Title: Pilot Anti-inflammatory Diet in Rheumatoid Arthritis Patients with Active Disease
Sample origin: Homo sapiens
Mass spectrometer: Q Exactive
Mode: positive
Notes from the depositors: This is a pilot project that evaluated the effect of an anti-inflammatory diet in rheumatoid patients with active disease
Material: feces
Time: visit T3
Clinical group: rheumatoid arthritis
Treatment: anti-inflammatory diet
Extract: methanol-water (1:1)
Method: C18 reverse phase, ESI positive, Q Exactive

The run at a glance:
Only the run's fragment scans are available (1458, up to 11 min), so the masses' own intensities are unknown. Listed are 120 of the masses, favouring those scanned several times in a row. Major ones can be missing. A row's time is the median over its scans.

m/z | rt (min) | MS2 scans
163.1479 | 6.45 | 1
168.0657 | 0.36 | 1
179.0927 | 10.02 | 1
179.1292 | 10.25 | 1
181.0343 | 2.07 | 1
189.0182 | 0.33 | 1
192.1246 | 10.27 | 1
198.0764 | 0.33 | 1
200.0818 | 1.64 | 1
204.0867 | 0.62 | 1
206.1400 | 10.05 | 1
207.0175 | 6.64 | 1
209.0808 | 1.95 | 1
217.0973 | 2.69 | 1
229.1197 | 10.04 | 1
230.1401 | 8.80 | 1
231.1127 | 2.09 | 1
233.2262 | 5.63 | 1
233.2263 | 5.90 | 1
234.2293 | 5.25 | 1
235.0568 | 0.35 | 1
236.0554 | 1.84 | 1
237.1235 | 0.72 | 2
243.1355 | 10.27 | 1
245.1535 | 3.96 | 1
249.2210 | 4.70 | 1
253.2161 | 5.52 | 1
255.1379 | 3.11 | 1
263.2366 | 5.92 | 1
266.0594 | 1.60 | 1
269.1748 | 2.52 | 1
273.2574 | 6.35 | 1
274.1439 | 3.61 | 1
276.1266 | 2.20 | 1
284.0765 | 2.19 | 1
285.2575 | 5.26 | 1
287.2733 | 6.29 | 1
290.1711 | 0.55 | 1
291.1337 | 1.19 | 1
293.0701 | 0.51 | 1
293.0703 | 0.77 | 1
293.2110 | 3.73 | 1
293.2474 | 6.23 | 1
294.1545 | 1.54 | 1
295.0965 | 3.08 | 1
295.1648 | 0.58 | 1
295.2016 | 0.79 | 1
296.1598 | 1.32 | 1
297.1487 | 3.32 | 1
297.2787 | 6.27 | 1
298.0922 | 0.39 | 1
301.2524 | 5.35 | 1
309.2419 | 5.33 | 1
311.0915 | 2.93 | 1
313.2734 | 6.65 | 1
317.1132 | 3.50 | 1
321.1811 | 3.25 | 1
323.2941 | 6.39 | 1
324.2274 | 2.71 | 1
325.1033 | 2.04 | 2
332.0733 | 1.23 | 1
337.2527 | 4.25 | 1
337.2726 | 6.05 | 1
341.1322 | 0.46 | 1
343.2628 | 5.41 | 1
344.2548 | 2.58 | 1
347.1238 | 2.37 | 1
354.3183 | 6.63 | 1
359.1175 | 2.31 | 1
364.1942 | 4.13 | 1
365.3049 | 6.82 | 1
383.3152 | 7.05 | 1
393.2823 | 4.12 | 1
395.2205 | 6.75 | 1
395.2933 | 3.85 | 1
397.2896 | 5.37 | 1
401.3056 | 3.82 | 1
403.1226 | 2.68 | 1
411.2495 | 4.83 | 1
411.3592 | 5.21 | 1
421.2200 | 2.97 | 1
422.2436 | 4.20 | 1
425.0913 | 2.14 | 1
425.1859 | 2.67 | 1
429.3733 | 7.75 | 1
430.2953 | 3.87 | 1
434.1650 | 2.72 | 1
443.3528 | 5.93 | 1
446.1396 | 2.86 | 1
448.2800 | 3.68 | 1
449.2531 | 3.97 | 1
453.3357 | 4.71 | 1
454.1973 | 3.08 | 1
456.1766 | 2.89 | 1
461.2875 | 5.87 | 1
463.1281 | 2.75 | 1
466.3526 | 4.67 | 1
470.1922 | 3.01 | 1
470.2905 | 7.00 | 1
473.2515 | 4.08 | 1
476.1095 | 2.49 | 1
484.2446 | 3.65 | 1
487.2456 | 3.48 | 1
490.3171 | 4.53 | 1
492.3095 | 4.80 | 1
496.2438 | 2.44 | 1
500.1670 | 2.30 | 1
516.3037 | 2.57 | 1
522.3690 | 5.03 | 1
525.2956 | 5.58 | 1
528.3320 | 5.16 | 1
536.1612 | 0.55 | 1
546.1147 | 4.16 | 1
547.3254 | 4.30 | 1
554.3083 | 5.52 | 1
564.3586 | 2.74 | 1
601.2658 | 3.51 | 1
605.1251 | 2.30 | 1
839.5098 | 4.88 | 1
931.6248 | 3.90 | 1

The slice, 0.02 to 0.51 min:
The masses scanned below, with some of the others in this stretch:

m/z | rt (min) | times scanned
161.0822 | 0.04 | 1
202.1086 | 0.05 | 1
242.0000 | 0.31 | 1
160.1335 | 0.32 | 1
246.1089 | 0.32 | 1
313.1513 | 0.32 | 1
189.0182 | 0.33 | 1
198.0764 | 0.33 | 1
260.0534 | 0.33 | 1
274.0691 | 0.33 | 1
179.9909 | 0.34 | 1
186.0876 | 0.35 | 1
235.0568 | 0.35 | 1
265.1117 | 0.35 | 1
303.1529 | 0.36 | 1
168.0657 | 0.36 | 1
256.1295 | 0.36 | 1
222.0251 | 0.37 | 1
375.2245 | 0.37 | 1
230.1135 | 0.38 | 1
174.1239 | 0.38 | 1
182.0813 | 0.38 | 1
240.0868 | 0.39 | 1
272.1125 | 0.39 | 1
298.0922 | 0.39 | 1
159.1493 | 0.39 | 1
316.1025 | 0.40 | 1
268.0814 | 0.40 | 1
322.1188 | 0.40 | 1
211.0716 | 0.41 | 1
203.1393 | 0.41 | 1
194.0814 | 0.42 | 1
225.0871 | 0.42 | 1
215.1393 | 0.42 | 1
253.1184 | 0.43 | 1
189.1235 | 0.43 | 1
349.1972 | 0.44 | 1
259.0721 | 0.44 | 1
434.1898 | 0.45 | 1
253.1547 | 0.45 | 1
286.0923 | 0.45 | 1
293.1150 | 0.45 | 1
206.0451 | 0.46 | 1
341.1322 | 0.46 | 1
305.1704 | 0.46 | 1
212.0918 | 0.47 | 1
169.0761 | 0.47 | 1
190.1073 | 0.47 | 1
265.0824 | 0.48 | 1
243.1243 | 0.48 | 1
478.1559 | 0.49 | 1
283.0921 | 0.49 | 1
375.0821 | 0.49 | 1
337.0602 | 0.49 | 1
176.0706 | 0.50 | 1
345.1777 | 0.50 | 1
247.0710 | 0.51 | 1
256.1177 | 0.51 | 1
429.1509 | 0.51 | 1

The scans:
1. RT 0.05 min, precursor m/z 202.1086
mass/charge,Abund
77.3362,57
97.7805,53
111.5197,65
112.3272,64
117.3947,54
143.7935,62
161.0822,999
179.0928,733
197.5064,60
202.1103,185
Ion formula probably C10H12N5+. (p = 0.81)

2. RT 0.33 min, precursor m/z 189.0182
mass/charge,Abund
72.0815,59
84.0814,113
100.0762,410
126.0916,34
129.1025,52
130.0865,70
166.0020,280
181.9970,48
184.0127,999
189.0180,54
Not annotated.

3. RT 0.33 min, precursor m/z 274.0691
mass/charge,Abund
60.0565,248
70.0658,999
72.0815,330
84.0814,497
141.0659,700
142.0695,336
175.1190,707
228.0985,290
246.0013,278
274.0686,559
By mass alone: 141.0659 C6H9N2O2+, 84.0814 C5H10N+, 70.0658 C4H8N+. Commonly read as 84.0814 (lysine or pipecolate immonium), 70.0658 (proline immonium), though other structures fit.

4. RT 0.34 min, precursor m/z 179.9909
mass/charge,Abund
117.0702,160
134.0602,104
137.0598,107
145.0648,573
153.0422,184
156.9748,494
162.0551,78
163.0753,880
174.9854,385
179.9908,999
No annotation.

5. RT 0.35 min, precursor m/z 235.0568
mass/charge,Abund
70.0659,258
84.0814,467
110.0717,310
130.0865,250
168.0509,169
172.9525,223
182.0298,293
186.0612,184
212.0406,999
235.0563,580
No confident match or formula.

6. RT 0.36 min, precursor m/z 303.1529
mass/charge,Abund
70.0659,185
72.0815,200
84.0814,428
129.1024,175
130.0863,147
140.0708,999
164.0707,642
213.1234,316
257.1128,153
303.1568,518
By mass alone: 130.0863 C6H12NO2+, 129.1024 C6H13N2O+, 84.0814 C5H10N+, 72.0815 C4H10N+. Commonly read as 84.0814 (lysine or pipecolate immonium), though other structures fit.

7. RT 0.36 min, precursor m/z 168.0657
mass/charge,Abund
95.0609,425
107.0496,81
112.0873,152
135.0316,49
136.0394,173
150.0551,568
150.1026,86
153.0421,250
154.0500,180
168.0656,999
Composition C8H10NO3+; not identified further. This scan alone may not settle the call. (p = 0.97).
Structure candidates for C8H9NO3 [M+H]+, most likely first: methyl 5-amino-2-hydroxybenzoate, COC(=O)c1cc(N)ccc1O, p=0.11; Methyl 4-Amino-2-hydroxybenzoate, COC(=O)c1ccc(N)cc1O, p=0.06; something else, p=0.83

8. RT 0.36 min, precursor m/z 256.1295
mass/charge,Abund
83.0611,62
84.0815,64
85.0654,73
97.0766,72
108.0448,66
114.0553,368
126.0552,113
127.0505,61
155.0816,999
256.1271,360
Peaks explained: 155.0816 C7H11N2O2+, 126.0552 C6H8NO2+, 114.0553 C5H8NO2+. Likely formula C11H17N3O4 ([M+H]+, ion C11H18N3O4+). (p = 0.78) Likely class: Carboxylic acids and derivatives.

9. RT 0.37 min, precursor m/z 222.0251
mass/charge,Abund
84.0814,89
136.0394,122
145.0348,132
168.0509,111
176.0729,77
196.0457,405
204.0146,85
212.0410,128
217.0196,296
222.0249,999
Losses from the precursor: H2O to 204.0146.

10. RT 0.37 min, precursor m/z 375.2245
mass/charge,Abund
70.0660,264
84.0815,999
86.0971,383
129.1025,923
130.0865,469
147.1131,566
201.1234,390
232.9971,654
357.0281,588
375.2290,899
By mass alone: 147.1131 C6H15N2O2+, 130.0865 C6H12NO2+, 129.1025 C6H13N2O+, 86.0971 C5H12N+, 84.0815 C5H10N+. Commonly read as 86.0971 (leucine or isoleucine immonium), 84.0815 (lysine or pipecolate immonium), though other structures fit.

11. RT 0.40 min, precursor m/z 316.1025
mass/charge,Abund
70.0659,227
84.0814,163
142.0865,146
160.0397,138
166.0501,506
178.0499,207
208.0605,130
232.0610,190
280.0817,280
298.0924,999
Likely formula C13H17NO8 ([M+H]+, ion C13H18NO8+). (p = 0.97)

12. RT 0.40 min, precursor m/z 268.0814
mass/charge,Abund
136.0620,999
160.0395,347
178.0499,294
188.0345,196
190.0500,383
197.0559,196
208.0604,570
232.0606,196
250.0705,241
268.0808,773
Fragment formulas: 250.0705 C12H12NO5+, 208.0604 C10H10NO4+, 190.0500 C10H8NO3+, 188.0345 C10H6NO3+, 178.0499 C9H8NO3+, 160.0395 C9H6NO2+. Composition C12H14NO6+; not identified further. (p = 1.00).
Structure candidates, most likely first: O=C(O)c1ccc(O)c(NC2OCC(O)C(O)C2O)c1 as [M+H-H2O]+ (in silico), p=0.06; O=C(O)c1cccc2c1NC1OCC(O)CC1(O)O2 as [M+H]+, p=0.06; OCC1OC(C2=CC3=C(O)N=C(O)C3=C2)C(O)C1O as [M+H]+, p=0.04; something else, p=0.84

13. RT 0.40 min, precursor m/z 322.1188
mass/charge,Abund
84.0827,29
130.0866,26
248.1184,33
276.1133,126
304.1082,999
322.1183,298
Fragments: 304.1082 C18H14N3O2+, 276.1133 C17H14N3O+. Likely formula C18H15N3O3 ([M+H]+, ion C18H16N3O3+). (p = 0.87).
Structure candidates for C18H15N3O3 [M+H]+, most likely first: Brevianamide M, O=C1NC(O)c2nc3ccccc3c(=O)n2C1Cc1ccccc1, p=0.50; O=C1C2=C(C3=NCCc4c[nH]c1c43)C1(C=CC(=O)C3OC31)CCN2 (in silico), p=0.05; something else, p=0.45

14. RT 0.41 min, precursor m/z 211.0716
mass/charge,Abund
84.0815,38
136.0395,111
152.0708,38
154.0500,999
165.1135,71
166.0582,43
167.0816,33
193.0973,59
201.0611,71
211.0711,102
Assigned product ions: 154.0500 C7H8NO3+, 136.0395 C7H6NO2+. Likely formula C9H10N2O4 ([M+H]+, ion C9H11N2O4+). (p = 0.96)

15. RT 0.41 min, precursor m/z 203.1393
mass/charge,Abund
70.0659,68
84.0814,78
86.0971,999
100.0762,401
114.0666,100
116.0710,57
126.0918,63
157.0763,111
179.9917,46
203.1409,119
Likely formula C9H18N2O3 ([M+H]+, ion C9H19N2O3+). (p = 0.82).
Structure candidates for C9H18N2O3 [M+H]+, most likely first: Leu-ala, CC(C)CC(N)C(=O)NC(C)C(=O)O, p=0.07; 2-(3-aminopropanoylamino)-3-methylpentanoic acid, CCC(C)C(NC(=O)CCN)C(=O)O, p=0.04; something else, p=0.89

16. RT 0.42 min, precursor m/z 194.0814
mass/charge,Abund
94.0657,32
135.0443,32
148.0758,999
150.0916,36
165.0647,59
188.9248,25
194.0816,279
Composition C10H12NO3+; not identified further. (p = 0.99)

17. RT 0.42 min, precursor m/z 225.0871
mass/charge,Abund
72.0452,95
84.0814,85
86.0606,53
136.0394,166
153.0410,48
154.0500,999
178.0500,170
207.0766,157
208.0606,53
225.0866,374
[M+H]+ of C10H12N2O4; a weak lead is 5-(3-aminopropanoylamino)-2-hydroxybenzoic acid, NCCC(=O)Nc1ccc(O)c(C(=O)O)c1 or something close to it. (p = 0.50).
Structure candidates for C10H12N2O4 [M+H]+, most likely first: 5-(3-aminopropanoylamino)-2-hydroxybenzoic acid, NCCC(=O)Nc1ccc(O)c(C(=O)O)c1, p=0.42; 3-(3-aminopropanoylamino)-4-hydroxybenzoic acid, NCCC(=O)Nc1cc(C(=O)O)ccc1O, p=0.10; something else, p=0.48

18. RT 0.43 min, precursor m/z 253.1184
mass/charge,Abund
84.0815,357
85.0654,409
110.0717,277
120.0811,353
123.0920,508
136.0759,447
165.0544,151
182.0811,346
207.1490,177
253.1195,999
Assigned ions: 182.0811 C9H12NO3+, 136.0759 C8H10NO+, 123.0920 C7H11N2+, 120.0811 C8H10N+, 85.0654 C5H9O+, 84.0815 C5H10N+. Likely formula C12H16N2O4 ([M+H]+, ion C12H17N2O4+). (p = 0.91).
Structure candidates for C12H16N2O4 [M+H]+, most likely first: CC(N)C(=O)NC(Cc1ccc(O)cc1)C(=O)O, p=0.20; something else, p=0.80

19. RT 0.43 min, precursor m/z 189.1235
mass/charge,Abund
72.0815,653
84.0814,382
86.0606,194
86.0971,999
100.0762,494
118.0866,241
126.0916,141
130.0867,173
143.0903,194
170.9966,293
Likely formula C8H16N2O3 ([M+H]+, ion C8H17N2O3+). (p = 0.80).
Structure candidates for C8H16N2O3 [M+H]+, most likely first: N-alpha-acetyllysine, CC(=O)NC(CCCCN)C(=O)O, p=0.06; 2-(5-aminopentanoylamino)propanoic acid, CC(NC(=O)CCCCN)C(=O)O, p=0.06; Ala-Val, CC(N)C(=O)NC(C(=O)O)C(C)C, p=0.05; 2-(3-aminopropanoylamino)-3-methylbutanoic acid, CC(C)C(NC(=O)CCN)C(=O)O, p=0.03; something else, p=0.80

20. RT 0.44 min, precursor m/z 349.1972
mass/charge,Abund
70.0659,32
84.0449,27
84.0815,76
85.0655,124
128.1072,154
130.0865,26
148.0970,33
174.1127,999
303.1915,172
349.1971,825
Likely formula C15H28N2O7 ([M+H]+, ion C15H29N2O7+). (p = 0.90)

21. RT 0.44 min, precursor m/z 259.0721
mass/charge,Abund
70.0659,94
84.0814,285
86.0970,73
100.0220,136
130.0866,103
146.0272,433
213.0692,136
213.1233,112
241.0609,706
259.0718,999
Likely formula C13H10N2O4 ([M+H]+, ion C13H11N2O4+).

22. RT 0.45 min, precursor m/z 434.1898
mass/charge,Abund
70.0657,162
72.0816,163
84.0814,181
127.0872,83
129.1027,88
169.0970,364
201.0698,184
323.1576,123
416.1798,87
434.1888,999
Likely formula C17H31N5O4S2 ([M+H]+, ion C17H32N5O4S2+). This scan alone may not settle the call. (p = 0.76)

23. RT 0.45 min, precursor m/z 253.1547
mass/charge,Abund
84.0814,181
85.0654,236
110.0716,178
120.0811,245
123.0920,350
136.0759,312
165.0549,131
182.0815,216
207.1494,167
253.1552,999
Ion formula probably C13H21N2O3+. (p = 0.70).
Structure candidates for C13H20N2O3 [M+H]+, most likely first: NCCCCNC(Cc1ccc(O)cc1)C(=O)O, p=0.12; something else, p=0.88

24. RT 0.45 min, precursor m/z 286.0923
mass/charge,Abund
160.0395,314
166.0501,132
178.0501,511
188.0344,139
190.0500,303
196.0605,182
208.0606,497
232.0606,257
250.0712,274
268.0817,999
Assigned ions: 268.0817 C12H14NO6+, 250.0712 C12H12NO5+, 208.0606 C10H10NO4+, 190.0500 C10H8NO3+, 178.0501 C9H8NO3+, 160.0395 C9H6NO2+. Likely formula C12H15NO7 ([M+H]+, ion C12H16NO7+). (p = 0.98)

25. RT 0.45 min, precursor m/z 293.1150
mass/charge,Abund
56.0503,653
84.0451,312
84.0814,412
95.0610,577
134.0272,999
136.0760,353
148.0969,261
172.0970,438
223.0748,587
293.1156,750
By mass alone: 172.0970 C8H14NO3+, 136.0760 C8H10NO+, 95.0610 C5H7N2+, 84.0814 C5H10N+, 84.0451 C4H6NO+. Commonly read as 136.0760 (tyrosine immonium), 84.0814 (lysine or pipecolate immonium), 84.0451 (glutamate or glutamine fragment), though other structures fit.

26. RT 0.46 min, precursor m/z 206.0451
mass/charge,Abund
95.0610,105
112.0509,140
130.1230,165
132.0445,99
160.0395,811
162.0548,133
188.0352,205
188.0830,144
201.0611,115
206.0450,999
Likely formula C10H7NO4 ([M+H]+, ion C10H8NO4+). (p = 0.73)

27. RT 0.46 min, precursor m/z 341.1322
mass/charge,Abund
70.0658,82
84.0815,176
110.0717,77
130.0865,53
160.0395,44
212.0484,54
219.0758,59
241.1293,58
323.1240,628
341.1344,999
Ion formula probably C13H22N2NaO7+. This ion alone may not settle the call.

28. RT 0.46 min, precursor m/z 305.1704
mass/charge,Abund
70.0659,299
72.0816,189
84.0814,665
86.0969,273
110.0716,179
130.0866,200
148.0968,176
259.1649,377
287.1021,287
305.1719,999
Ion formula probably C13H25N2O6+. (p = 0.67)

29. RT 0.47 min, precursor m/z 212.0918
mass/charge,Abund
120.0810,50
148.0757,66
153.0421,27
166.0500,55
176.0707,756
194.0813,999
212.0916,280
Composition C10H14NO4+; not identified further. (p = 1.00)

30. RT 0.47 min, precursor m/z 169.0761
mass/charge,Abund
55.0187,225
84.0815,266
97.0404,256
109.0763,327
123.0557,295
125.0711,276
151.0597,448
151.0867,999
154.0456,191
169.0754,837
Ion formula probably C11H9N2+. This spectrum alone may not be enough to confirm it.

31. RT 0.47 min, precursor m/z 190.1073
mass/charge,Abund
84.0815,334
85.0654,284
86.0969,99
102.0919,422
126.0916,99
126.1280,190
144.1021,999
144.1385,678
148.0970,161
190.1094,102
Composition C8H16NO4+; not identified further. (p = 1.00) Likely class: Carboxylic acids and derivatives.

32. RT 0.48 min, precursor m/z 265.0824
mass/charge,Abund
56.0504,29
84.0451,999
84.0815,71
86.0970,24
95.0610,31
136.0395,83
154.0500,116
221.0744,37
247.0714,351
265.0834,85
Assigned ions: 247.0714 C12H11N2O4+, 154.0500 C7H8NO3+, 136.0395 C7H6NO2+, 84.0451 C4H6NO+. Composition C12H13N2O5+; not identified further. (p = 1.00).
Structure candidates for C12H12N2O5 [M+H]+, most likely first: O=C1CCC(C(=O)Nc2ccc(O)c(C(=O)O)c2)N1, p=0.11; O=C1CCC(C(=O)Nc2cc(C(=O)O)ccc2O)N1, p=0.04; something else, p=0.85

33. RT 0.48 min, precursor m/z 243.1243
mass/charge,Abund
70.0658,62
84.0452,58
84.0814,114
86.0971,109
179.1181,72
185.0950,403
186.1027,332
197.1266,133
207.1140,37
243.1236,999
By mass alone: 86.0971 C5H12N+, 70.0658 C4H8N+. Commonly read as 86.0971 (leucine or isoleucine immonium), 70.0658 (proline immonium), though other structures fit.

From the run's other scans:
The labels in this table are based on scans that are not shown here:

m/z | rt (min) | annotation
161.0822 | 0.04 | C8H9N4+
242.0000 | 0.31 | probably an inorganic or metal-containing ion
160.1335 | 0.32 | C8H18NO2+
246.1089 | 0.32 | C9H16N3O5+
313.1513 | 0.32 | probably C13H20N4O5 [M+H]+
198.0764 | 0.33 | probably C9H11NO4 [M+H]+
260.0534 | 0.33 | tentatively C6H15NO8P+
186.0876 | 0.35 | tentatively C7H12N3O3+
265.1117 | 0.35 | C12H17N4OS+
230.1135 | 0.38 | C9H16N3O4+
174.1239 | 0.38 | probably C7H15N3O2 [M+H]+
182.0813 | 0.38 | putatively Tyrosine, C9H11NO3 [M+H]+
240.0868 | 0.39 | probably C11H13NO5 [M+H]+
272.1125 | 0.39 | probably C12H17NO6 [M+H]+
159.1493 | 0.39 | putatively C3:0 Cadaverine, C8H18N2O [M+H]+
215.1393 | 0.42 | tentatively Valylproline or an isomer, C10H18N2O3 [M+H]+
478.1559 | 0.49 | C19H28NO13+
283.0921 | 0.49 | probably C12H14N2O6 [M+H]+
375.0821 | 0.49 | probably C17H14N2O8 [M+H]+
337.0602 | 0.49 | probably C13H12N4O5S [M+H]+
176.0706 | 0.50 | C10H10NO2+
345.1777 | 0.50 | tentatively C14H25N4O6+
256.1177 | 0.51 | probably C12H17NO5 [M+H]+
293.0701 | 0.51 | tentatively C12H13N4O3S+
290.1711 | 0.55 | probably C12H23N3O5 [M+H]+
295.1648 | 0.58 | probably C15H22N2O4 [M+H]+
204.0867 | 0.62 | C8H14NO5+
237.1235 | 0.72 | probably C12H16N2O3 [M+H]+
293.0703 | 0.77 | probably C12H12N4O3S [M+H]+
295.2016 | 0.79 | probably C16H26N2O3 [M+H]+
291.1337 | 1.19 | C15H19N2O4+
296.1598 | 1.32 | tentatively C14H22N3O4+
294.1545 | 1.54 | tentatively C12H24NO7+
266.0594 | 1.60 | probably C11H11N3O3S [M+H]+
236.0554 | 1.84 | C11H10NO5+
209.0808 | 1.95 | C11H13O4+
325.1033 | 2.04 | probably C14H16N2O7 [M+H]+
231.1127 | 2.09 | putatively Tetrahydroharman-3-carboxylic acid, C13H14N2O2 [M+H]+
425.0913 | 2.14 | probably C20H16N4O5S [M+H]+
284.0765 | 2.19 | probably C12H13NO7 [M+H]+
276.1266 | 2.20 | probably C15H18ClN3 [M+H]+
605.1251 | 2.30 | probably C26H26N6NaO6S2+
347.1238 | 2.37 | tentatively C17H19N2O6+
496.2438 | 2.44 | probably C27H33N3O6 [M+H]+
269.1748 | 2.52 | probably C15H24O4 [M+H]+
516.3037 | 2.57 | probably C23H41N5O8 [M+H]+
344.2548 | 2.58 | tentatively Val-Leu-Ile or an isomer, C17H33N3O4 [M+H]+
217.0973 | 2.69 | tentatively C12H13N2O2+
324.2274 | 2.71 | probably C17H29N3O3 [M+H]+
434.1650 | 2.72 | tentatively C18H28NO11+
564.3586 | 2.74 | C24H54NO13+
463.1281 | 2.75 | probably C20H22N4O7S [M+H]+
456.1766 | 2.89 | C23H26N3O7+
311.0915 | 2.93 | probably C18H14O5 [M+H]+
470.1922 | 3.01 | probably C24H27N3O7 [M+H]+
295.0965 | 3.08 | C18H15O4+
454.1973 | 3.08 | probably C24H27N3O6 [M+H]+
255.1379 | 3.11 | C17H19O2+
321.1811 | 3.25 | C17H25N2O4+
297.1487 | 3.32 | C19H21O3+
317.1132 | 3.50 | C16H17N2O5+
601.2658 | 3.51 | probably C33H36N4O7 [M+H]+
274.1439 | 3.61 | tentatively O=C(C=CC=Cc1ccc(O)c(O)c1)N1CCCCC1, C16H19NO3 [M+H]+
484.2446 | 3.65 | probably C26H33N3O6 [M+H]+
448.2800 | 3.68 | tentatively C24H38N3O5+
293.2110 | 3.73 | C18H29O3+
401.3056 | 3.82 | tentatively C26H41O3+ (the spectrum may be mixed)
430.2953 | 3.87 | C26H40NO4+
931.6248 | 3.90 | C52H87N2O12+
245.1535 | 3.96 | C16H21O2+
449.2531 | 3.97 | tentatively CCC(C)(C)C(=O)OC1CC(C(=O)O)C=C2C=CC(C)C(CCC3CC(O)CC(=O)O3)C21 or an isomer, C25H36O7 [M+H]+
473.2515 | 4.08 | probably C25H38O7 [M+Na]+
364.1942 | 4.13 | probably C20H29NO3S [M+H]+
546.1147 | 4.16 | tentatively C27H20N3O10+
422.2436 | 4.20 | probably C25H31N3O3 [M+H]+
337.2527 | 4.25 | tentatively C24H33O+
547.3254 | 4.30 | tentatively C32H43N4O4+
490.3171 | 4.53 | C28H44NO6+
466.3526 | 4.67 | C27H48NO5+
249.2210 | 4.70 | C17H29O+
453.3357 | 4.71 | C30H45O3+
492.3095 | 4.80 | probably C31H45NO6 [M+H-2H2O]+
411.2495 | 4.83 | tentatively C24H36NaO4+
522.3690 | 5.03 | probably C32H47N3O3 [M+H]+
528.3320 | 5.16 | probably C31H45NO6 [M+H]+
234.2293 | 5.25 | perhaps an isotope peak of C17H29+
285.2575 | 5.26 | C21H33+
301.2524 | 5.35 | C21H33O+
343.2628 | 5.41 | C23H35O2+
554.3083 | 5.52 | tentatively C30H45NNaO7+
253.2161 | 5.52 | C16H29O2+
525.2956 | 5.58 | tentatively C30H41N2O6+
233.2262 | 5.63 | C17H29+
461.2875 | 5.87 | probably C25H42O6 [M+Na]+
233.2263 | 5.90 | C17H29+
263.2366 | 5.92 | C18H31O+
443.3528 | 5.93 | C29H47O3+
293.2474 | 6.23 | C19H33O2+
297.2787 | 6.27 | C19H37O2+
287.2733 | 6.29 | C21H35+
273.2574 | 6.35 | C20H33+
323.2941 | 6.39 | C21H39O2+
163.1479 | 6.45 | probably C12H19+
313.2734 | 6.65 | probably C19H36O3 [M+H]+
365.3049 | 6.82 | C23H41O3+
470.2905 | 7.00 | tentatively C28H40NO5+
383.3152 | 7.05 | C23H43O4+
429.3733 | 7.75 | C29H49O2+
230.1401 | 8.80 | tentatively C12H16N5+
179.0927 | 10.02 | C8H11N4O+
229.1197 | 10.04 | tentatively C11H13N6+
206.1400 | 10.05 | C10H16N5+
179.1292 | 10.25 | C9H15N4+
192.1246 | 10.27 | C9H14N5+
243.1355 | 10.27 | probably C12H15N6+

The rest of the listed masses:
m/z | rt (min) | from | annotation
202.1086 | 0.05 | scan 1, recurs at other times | tentatively C10H12N5+ (perhaps background, or a peak's tail)
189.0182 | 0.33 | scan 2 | no label
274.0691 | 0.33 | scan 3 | no label
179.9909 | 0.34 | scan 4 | no label
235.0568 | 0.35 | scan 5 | no label
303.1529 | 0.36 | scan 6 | no label
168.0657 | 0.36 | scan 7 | probably C8H10NO3+
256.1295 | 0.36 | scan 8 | probably C11H17N3O4 [M+H]+
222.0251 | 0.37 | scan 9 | no label
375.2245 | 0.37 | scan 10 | no label
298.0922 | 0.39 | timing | probably [M+H-H2O]+ of the molecule that gives 316.1025 (C13H17NO8)
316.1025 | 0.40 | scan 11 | probably C13H17NO8 [M+H]+
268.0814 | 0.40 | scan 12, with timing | probably [M+H-H2O]+ of the molecule that gives 286.0923 (C12H15NO7)
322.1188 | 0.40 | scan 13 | probably C18H15N3O3 [M+H]+
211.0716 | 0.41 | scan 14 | probably C9H10N2O4 [M+H]+
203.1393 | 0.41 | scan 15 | probably C9H18N2O3 [M+H]+
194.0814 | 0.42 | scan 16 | C10H12NO3+
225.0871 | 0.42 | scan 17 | tentatively 5-(3-aminopropanoylamino)-2-hydroxybenzoic acid or an isomer, C10H12N2O4 [M+H]+
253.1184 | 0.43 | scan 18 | probably C12H16N2O4 [M+H]+
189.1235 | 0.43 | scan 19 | probably C8H16N2O3 [M+H]+
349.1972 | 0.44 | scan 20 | probably C15H28N2O7 [M+H]+
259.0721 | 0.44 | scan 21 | probably C13H10N2O4 [M+H]+
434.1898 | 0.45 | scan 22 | probably C17H31N5O4S2 [M+H]+
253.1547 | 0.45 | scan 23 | tentatively C13H21N2O3+
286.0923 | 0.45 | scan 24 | probably C12H15NO7 [M+H]+
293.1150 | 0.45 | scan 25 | no label
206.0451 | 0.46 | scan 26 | probably C10H7NO4 [M+H]+
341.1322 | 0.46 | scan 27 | tentatively C13H22N2NaO7+
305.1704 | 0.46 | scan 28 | tentatively C13H25N2O6+
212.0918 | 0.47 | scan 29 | C10H14NO4+
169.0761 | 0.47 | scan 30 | tentatively C11H9N2+
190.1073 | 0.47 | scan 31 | C8H16NO4+
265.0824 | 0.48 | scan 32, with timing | probably [M+H-H2O]+ of the molecule that gives 283.0921 (C12H14N2O6)
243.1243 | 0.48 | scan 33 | no label
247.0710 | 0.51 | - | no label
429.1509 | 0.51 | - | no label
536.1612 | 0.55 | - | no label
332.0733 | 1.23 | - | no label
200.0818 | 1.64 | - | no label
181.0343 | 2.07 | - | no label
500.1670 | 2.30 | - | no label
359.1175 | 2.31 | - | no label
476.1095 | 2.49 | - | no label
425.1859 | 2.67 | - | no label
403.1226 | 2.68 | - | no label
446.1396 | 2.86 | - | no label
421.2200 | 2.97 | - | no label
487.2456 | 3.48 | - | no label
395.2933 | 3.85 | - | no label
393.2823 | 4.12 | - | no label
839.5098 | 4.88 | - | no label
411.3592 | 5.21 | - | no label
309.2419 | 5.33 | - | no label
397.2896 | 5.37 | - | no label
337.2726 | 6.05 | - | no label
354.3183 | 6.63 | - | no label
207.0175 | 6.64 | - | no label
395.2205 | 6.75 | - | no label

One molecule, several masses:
- At 0.40 min, 2 masses probably come from one molecule, C13H17NO8: 316.1025 [M+H]+ and 298.0922 [M+H-H2O]+.
- At 0.45 min, 2 masses probably come from one molecule, C12H15NO7: 286.0923 [M+H]+ and 268.0814 [M+H-H2O]+.
- At 0.49 min, 2 masses probably come from one molecule, C12H14N2O6: 283.0921 [M+H]+ and 265.0824 [M+H-H2O]+.